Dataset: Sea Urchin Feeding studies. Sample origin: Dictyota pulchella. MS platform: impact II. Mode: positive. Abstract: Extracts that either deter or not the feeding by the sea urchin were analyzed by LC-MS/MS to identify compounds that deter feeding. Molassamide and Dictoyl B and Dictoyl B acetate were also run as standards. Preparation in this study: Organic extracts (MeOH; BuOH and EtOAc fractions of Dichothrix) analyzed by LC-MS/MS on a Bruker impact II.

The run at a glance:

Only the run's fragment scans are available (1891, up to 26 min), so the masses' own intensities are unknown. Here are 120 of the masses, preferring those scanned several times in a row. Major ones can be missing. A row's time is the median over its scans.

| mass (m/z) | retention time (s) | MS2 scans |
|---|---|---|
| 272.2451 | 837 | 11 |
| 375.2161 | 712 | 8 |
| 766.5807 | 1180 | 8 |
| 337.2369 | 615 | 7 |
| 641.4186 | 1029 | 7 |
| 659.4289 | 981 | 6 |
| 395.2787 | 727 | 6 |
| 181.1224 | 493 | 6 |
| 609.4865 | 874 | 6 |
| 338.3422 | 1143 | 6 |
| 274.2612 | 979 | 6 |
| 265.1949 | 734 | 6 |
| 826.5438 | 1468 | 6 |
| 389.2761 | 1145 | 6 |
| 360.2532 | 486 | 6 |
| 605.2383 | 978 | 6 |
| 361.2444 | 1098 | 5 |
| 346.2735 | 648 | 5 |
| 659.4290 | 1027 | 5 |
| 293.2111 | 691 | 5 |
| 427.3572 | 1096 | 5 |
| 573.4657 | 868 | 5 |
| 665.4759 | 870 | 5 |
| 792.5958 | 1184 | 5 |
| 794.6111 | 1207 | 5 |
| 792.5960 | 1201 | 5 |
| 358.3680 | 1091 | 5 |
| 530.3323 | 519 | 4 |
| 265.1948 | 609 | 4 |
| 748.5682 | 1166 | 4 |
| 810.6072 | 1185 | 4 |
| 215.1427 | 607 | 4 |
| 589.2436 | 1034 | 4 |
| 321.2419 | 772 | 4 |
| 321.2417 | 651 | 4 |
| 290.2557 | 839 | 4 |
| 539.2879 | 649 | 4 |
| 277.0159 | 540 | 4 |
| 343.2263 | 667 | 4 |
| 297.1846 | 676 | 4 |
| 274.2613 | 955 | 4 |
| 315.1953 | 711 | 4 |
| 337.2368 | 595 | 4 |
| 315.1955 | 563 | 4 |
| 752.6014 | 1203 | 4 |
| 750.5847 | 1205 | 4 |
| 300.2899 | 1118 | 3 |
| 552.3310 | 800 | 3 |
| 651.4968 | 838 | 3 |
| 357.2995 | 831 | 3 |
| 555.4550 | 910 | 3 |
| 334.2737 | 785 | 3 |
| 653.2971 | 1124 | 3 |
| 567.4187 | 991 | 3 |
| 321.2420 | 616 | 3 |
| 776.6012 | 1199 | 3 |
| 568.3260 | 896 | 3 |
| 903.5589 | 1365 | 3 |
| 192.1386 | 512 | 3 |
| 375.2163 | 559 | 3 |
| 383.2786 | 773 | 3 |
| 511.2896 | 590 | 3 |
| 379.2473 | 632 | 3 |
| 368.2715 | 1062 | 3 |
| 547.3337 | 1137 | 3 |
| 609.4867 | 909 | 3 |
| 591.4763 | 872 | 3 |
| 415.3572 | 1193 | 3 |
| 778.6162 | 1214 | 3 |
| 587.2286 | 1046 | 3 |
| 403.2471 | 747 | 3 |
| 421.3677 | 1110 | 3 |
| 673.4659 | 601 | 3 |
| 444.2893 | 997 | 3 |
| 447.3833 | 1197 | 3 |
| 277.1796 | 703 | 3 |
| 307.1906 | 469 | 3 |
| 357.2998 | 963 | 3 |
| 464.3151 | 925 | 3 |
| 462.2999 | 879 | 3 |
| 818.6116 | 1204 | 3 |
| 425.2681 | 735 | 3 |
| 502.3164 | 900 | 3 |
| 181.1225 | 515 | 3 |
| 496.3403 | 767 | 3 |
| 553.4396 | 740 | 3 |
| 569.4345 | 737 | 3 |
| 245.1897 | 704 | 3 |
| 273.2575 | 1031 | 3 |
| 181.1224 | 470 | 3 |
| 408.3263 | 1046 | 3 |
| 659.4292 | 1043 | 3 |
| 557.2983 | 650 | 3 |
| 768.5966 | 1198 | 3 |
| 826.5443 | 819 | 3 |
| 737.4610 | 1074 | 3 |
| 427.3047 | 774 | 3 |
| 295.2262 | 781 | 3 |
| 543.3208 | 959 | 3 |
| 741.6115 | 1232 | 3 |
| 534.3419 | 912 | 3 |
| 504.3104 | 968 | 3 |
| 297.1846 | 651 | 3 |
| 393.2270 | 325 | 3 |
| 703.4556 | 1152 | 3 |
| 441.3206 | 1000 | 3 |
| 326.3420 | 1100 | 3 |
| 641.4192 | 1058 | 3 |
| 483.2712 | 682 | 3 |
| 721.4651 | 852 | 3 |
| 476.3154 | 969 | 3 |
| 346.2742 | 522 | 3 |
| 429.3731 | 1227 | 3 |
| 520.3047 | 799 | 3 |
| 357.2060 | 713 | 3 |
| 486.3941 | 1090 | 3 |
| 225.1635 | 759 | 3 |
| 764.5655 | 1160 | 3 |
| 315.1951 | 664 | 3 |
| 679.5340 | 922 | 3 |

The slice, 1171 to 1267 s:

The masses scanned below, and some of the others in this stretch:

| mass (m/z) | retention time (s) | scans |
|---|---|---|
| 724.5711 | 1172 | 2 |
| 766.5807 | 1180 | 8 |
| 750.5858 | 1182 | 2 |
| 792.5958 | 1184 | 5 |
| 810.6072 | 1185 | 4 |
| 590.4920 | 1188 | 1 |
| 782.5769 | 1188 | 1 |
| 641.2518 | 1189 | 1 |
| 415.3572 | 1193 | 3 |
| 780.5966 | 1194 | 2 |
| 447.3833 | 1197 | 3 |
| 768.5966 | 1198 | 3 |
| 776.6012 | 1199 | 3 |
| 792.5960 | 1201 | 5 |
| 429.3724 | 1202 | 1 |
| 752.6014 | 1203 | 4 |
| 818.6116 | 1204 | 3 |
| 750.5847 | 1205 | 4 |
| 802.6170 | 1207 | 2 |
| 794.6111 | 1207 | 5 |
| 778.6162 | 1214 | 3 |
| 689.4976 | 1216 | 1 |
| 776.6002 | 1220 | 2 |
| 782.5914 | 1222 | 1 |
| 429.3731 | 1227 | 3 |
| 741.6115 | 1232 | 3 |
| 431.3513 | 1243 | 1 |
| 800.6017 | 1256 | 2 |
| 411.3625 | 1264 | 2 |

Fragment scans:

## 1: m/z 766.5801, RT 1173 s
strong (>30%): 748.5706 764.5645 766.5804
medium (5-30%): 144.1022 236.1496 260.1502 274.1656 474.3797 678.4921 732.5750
By mass alone: 144.1022 C7H14NO2+.

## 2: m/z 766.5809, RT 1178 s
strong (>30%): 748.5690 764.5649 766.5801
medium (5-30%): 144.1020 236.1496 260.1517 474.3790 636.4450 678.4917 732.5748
Neutral losses: H2O to 748.5690. By mass alone: 144.1020 C7H14NO2+.

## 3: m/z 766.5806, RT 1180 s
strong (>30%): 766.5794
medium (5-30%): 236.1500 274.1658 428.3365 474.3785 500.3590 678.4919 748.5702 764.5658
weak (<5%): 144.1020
Neutral losses: H2O to 748.5702. By mass alone: 144.1020 C7H14NO2+.

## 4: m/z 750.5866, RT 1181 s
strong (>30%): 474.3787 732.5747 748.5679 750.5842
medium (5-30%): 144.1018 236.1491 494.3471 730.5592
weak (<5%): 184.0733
Ion C44H80NO8+; neutral C44H79NO8, RDBE 6; structure open.
Fragment ions:
144.1018: C7H14NO2+
236.1491: C10H22NO5+
474.3787: C26H52NO6+
494.3471: C28H48NO6+
732.5747: C44H78NO7+ (loss of H2O)
750.5842: C44H80NO8+ (precursor)

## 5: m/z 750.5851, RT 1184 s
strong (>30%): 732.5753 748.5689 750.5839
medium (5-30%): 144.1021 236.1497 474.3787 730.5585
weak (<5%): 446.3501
Neutral losses: H2O to 732.5753. By mass alone: 144.1021 C7H14NO2+.

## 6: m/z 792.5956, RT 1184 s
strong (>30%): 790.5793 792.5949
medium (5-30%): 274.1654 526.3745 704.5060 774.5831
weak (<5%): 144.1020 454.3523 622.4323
Neutral losses: H2O to 774.5831. By mass alone: 144.1020 C7H14NO2+.

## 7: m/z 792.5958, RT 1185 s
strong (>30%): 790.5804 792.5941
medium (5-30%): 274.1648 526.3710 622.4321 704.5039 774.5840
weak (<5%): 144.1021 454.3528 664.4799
Neutral losses: H2O to 774.5840. By mass alone: 144.1021 C7H14NO2+.

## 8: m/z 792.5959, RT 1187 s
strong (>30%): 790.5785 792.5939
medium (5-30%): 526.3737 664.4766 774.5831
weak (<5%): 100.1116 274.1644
Neutral losses: H2O to 774.5831. By mass alone: 100.1116 C6H14N+.

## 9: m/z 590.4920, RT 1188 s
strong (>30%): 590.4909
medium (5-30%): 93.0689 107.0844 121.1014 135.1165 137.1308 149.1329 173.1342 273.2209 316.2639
Tentative composition C40H64NO2+. (p = 0.72).
Chance of each structure for C40H63NO2 [M+H]+:
0.09 C=C(C)C1CCC2(N)CCC3(C)C(CCC4C5(C)CC=C(C6=CCC(C(=O)OCCCC)CC6)C(C)(C)C5CCC43C)C12
0.03 C=C(C)C1CCC2(NCCC)CCC3(C)C(CCC4C5(C)CC=C(C=C6CCC(C(=O)O)CC6)C(C)(C)C5CCC43C)C12
0.88 none of these
Fragment ions:
93.0689: C7H9+
107.0844: C8H11+
149.1329: C11H17+
273.2209: C19H29O+
316.2639: C21H34NO+
590.4909: C40H64NO2+ (precursor)

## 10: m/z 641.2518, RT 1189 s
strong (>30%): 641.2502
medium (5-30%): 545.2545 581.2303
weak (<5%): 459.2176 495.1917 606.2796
Neutral losses: C2H4O2 to 581.2303, C6H10O4 to 495.1917.

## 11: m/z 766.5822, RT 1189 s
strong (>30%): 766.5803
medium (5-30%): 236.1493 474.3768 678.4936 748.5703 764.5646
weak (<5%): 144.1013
Neutral losses: H2O to 748.5703. By mass alone: 144.1013 C7H14NO2+.

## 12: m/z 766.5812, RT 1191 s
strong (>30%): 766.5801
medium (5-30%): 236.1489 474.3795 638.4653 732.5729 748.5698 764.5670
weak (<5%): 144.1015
Neutral losses: H2O to 748.5698. By mass alone: 144.1015 C7H14NO2+.

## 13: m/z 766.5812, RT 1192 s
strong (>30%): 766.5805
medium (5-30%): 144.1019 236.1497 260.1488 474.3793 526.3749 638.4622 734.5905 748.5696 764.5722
Neutral losses: H2O to 748.5696. By mass alone: 144.1019 C7H14NO2+.

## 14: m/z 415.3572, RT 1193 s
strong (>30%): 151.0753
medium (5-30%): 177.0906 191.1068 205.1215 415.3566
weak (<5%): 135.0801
Tentative composition C28H47O2+. (p = 0.87).
Fragment ions:
135.0801: C9H11O+
151.0753: C9H11O2+
177.0906: C11H13O2+
191.1068: C12H15O2+
205.1215: C13H17O2+
415.3566: C28H47O2+ (precursor)

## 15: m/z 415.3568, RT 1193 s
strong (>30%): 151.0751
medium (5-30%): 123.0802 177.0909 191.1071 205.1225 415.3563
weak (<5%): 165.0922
Tentative composition C28H47O2+. (p = 0.87).
Fragment ions:
123.0802: C8H11O+
151.0751: C9H11O2+
177.0909: C11H13O2+
191.1071: C12H15O2+
205.1225: C13H17O2+
415.3563: C28H47O2+ (precursor)

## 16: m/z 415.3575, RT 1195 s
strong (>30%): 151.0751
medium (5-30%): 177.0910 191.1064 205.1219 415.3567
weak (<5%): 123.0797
Tentative composition C28H47O2+. (p = 0.87).
Chance of each structure for C28H46O2 [M+H]+:
0.28 CC(C)=CCCC(C)CCCC(C)CCCC1(C)CCc2cc(O)c(C)c(C)c2O1
0.13 CC(C)=CCCC(C)CCCC(C)CCCC1(C)CCc2c(C)c(O)cc(C)c2O1
0.59 none of these
Fragment ions:
123.0797: C8H11O+
151.0751: C9H11O2+
177.0910: C11H13O2+
191.1064: C12H15O2+
205.1219: C13H17O2+
415.3567: C28H47O2+ (precursor)

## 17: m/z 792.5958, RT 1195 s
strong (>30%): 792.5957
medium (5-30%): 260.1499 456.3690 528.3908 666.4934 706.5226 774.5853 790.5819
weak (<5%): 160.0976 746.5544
Neutral losses: H2O to 774.5853, C2H6O to 746.5544.

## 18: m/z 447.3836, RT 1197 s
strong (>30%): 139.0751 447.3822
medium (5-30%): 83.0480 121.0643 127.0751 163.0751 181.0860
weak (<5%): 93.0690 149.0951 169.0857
Likely formula C29H50O3 ([M+H]+, ion C29H51O3+). (p = 0.96).
Chance of each structure for C29H50O3 [M+H]+:
0.18 CC1=C(C)C(=O)C2(CCC(C)CCCC(C)CCCC(C)CCCC(C)C)OC2(C)C1=O
0.12 CC1=C(C)C2=C(CCC(C)(CCCC(C)CCCC(C)CCCC(C)C)O2)C(C)(O)C1=O
0.07 CC1=C(C)C(C)(O)C(=O)C2=C1OC(C)(CCCC(C)CCCC(C)CCCC(C)C)CC2
0.63 none of these
Fragment ions:
83.0480: C5H7O+
93.0690: C7H9+
121.0643: C8H9O+
127.0751: C7H11O2+
139.0751: C8H11O2+
149.0951: C10H13O+
163.0751: C10H11O2+
181.0860: C10H13O3+
447.3822: C29H51O3+ (precursor)

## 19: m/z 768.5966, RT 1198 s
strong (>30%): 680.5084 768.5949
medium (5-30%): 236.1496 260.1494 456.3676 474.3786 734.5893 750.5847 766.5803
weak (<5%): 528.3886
Neutral losses: H2O to 750.5847.

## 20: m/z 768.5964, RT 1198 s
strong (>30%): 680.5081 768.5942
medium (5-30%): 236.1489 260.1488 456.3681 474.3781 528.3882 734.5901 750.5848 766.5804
Neutral losses: H2O to 750.5848.

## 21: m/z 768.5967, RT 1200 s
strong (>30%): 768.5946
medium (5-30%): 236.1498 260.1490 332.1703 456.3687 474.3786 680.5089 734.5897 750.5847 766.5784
Neutral losses: H2O to 750.5847.

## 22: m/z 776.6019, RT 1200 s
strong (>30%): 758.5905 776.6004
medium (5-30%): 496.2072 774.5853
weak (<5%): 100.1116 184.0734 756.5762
Neutral losses: H2O to 758.5905. By mass alone: 100.1116 C6H14N+.

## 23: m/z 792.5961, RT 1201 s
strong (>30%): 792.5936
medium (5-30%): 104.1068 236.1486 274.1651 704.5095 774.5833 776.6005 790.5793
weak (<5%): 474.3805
Neutral losses: H2O to 774.5833. By mass alone: 104.1068 C5H14NO+. Possible markers: 104.1068 (choline).

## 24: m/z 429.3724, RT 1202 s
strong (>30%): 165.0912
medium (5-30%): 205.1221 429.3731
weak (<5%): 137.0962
Ion formula C29H49O2+; adduct and structure open. (p = 0.99).
Fragment ions:
137.0962: C9H13O+
165.0912: C10H13O2+
205.1221: C13H17O2+
429.3731: C29H49O2+ (precursor)

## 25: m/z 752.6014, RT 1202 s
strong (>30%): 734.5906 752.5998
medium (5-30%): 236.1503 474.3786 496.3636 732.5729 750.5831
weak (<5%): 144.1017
Neutral losses: H2O to 734.5906. By mass alone: 144.1017 C7H14NO2+.

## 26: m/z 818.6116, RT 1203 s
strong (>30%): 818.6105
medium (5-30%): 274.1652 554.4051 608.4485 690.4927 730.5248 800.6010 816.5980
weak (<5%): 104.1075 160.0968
Neutral losses: H2O to 800.6010. By mass alone: 160.0968 C7H14NO3+.

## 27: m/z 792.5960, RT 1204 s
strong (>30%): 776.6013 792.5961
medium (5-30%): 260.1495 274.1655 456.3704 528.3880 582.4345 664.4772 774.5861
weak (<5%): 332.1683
Neutral losses: H2O to 774.5861.

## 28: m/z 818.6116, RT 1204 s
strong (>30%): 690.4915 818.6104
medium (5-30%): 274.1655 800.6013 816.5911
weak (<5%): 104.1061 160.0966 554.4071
Neutral losses: H2O to 800.6013. By mass alone: 160.0966 C7H14NO3+, 104.1061 C5H14NO+.

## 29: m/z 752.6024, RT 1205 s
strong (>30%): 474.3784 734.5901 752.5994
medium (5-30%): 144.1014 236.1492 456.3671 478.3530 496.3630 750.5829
Best formula C44H81NO8 as [M+H]+; not identified further.
Fragment ions:
144.1014: C7H14NO2+
236.1492: C10H22NO5+
456.3671: C26H50NO5+
474.3784: C26H52NO6+
478.3530: C28H48NO5+
496.3630: C28H50NO6+
734.5901: C44H80NO7+ (loss of H2O)
752.5994: C44H82NO8+ (precursor)

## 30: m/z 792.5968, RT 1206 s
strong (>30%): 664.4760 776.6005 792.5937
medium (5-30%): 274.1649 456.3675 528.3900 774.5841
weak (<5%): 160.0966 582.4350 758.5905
Neutral losses: H2O to 774.5841. By mass alone: 160.0966 C7H14NO3+.

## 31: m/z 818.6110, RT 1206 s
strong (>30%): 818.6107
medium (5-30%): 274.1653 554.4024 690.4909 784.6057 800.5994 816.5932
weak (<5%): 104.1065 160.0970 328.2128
Neutral losses: H2O to 800.5994. By mass alone: 160.0970 C7H14NO3+, 104.1065 C5H14NO+. Possible markers: 104.1065 (choline).

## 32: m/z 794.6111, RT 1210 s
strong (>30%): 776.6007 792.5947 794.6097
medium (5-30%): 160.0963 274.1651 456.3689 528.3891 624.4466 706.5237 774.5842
Neutral losses: H2O to 776.6007. By mass alone: 160.0963 C7H14NO3+.

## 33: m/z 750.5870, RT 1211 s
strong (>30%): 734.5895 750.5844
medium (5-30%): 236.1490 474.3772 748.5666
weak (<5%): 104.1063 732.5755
Tentative composition C44H80NO8+.

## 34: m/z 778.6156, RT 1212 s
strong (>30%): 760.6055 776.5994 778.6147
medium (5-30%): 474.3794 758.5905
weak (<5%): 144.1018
Neutral losses: H2O to 760.6055. By mass alone: 144.1018 C7H14NO2+.

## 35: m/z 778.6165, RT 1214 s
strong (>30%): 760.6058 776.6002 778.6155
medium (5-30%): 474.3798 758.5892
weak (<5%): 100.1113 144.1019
Neutral losses: H2O to 760.6058. By mass alone: 144.1019 C7H14NO2+.

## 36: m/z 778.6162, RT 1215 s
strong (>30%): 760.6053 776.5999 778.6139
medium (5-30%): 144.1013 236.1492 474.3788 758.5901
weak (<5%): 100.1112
Neutral losses: H2O to 760.6053. By mass alone: 144.1013 C7H14NO2+, 100.1112 C6H14N+.

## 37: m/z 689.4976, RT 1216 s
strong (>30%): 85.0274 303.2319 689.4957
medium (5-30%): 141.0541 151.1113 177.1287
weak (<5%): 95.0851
By mass alone: 151.1113 C10H15O+, 141.0541 C7H9O3+.

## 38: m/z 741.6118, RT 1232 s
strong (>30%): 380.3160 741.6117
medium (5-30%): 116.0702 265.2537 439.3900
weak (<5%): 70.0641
By mass alone: 116.0702 C5H10NO2+. Tentative formulas, best first: C46H81N2O5+, score 0.09.

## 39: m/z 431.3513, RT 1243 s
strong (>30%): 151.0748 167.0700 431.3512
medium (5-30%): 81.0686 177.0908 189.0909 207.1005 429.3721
C28H47O3+ fits the precursor's mass; [M+H]+ of C28H46O3. Structure not assigned.
Fragment ions:
151.0748: C9H11O2+
167.0700: C9H11O3+
177.0908: C11H13O2+
189.0909: C12H13O2+
207.1005: C12H15O3+
431.3512: C28H47O3+ (precursor)

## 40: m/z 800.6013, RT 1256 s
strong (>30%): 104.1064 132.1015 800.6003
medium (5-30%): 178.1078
Tentative composition C48H82NO8+.
Fragment ions:
104.1064: C5H14NO+
132.1015: C6H14NO2+
178.1078: C7H16NO4+
800.6003: C48H82NO8+ (precursor)

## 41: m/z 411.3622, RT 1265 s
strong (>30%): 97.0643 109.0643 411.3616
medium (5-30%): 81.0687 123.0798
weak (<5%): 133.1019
Likely formula C29H46O ([M+H]+, ion C29H47O+). (p = 0.95).
Chance of each structure for C29H46O [M+H]+:
0.40 Stigmasta-4,22-dien-3-one, CCC(C=CC(C)C1CCC2C3CCC4=CC(=O)CCC4(C)C3CCC12C)C(C)C
0.04 CCC(=CCC(C)C)C(C)C1CCC2C3CCC4=CC(=O)CCC4(C)C3CCC12C
0.04 C=C(CCC(C)C1CCC2C3CCC4=CC(=O)CCC4(C)C3CCC12C)C(C)CC
0.03 CC(C)=C(C)CCC(C)C1CCC2C3C(C)CC4=CC(=O)CCC4(C)C3CCC12C
0.49 none of these
Fragment ions:
81.0687: C6H9+
97.0643: C6H9O+
109.0643: C7H9O+
123.0798: C8H11O+
411.3616: C29H47O+ (precursor)

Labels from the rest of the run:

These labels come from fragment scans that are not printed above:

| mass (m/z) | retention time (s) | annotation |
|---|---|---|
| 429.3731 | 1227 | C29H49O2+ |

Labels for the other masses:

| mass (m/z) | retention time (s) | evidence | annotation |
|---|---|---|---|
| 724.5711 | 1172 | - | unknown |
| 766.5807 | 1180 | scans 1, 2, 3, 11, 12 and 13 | unknown |
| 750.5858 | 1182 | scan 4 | C44H80NO8+ |
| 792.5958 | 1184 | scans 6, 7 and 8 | unknown |
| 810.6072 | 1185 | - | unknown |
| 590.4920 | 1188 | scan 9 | tentatively C40H64NO2+ |
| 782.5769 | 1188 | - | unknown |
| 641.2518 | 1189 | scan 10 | unknown |
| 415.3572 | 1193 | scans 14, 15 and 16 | tentatively C28H47O2+ |
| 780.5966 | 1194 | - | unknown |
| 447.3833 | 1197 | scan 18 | probably C29H50O3 [M+H]+ |
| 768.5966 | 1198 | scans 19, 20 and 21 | unknown |
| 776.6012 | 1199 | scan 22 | unknown |
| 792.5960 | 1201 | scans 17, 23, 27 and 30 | unknown |
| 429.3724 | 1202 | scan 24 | C29H49O2+ |
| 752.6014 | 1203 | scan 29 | probably C44H81NO8 [M+H]+ |
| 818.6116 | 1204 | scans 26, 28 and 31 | unknown |
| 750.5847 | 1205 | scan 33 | tentatively C44H80NO8+ |
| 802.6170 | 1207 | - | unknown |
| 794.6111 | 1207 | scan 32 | unknown |
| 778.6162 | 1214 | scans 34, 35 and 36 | unknown |
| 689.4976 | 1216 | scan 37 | unknown |
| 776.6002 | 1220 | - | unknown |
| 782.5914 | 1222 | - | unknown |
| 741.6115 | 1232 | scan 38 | unknown |
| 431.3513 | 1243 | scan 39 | probably C28H46O3 [M+H]+ |
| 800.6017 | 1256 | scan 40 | tentatively C48H82NO8+ |
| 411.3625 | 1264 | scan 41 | probably C29H46O [M+H]+ |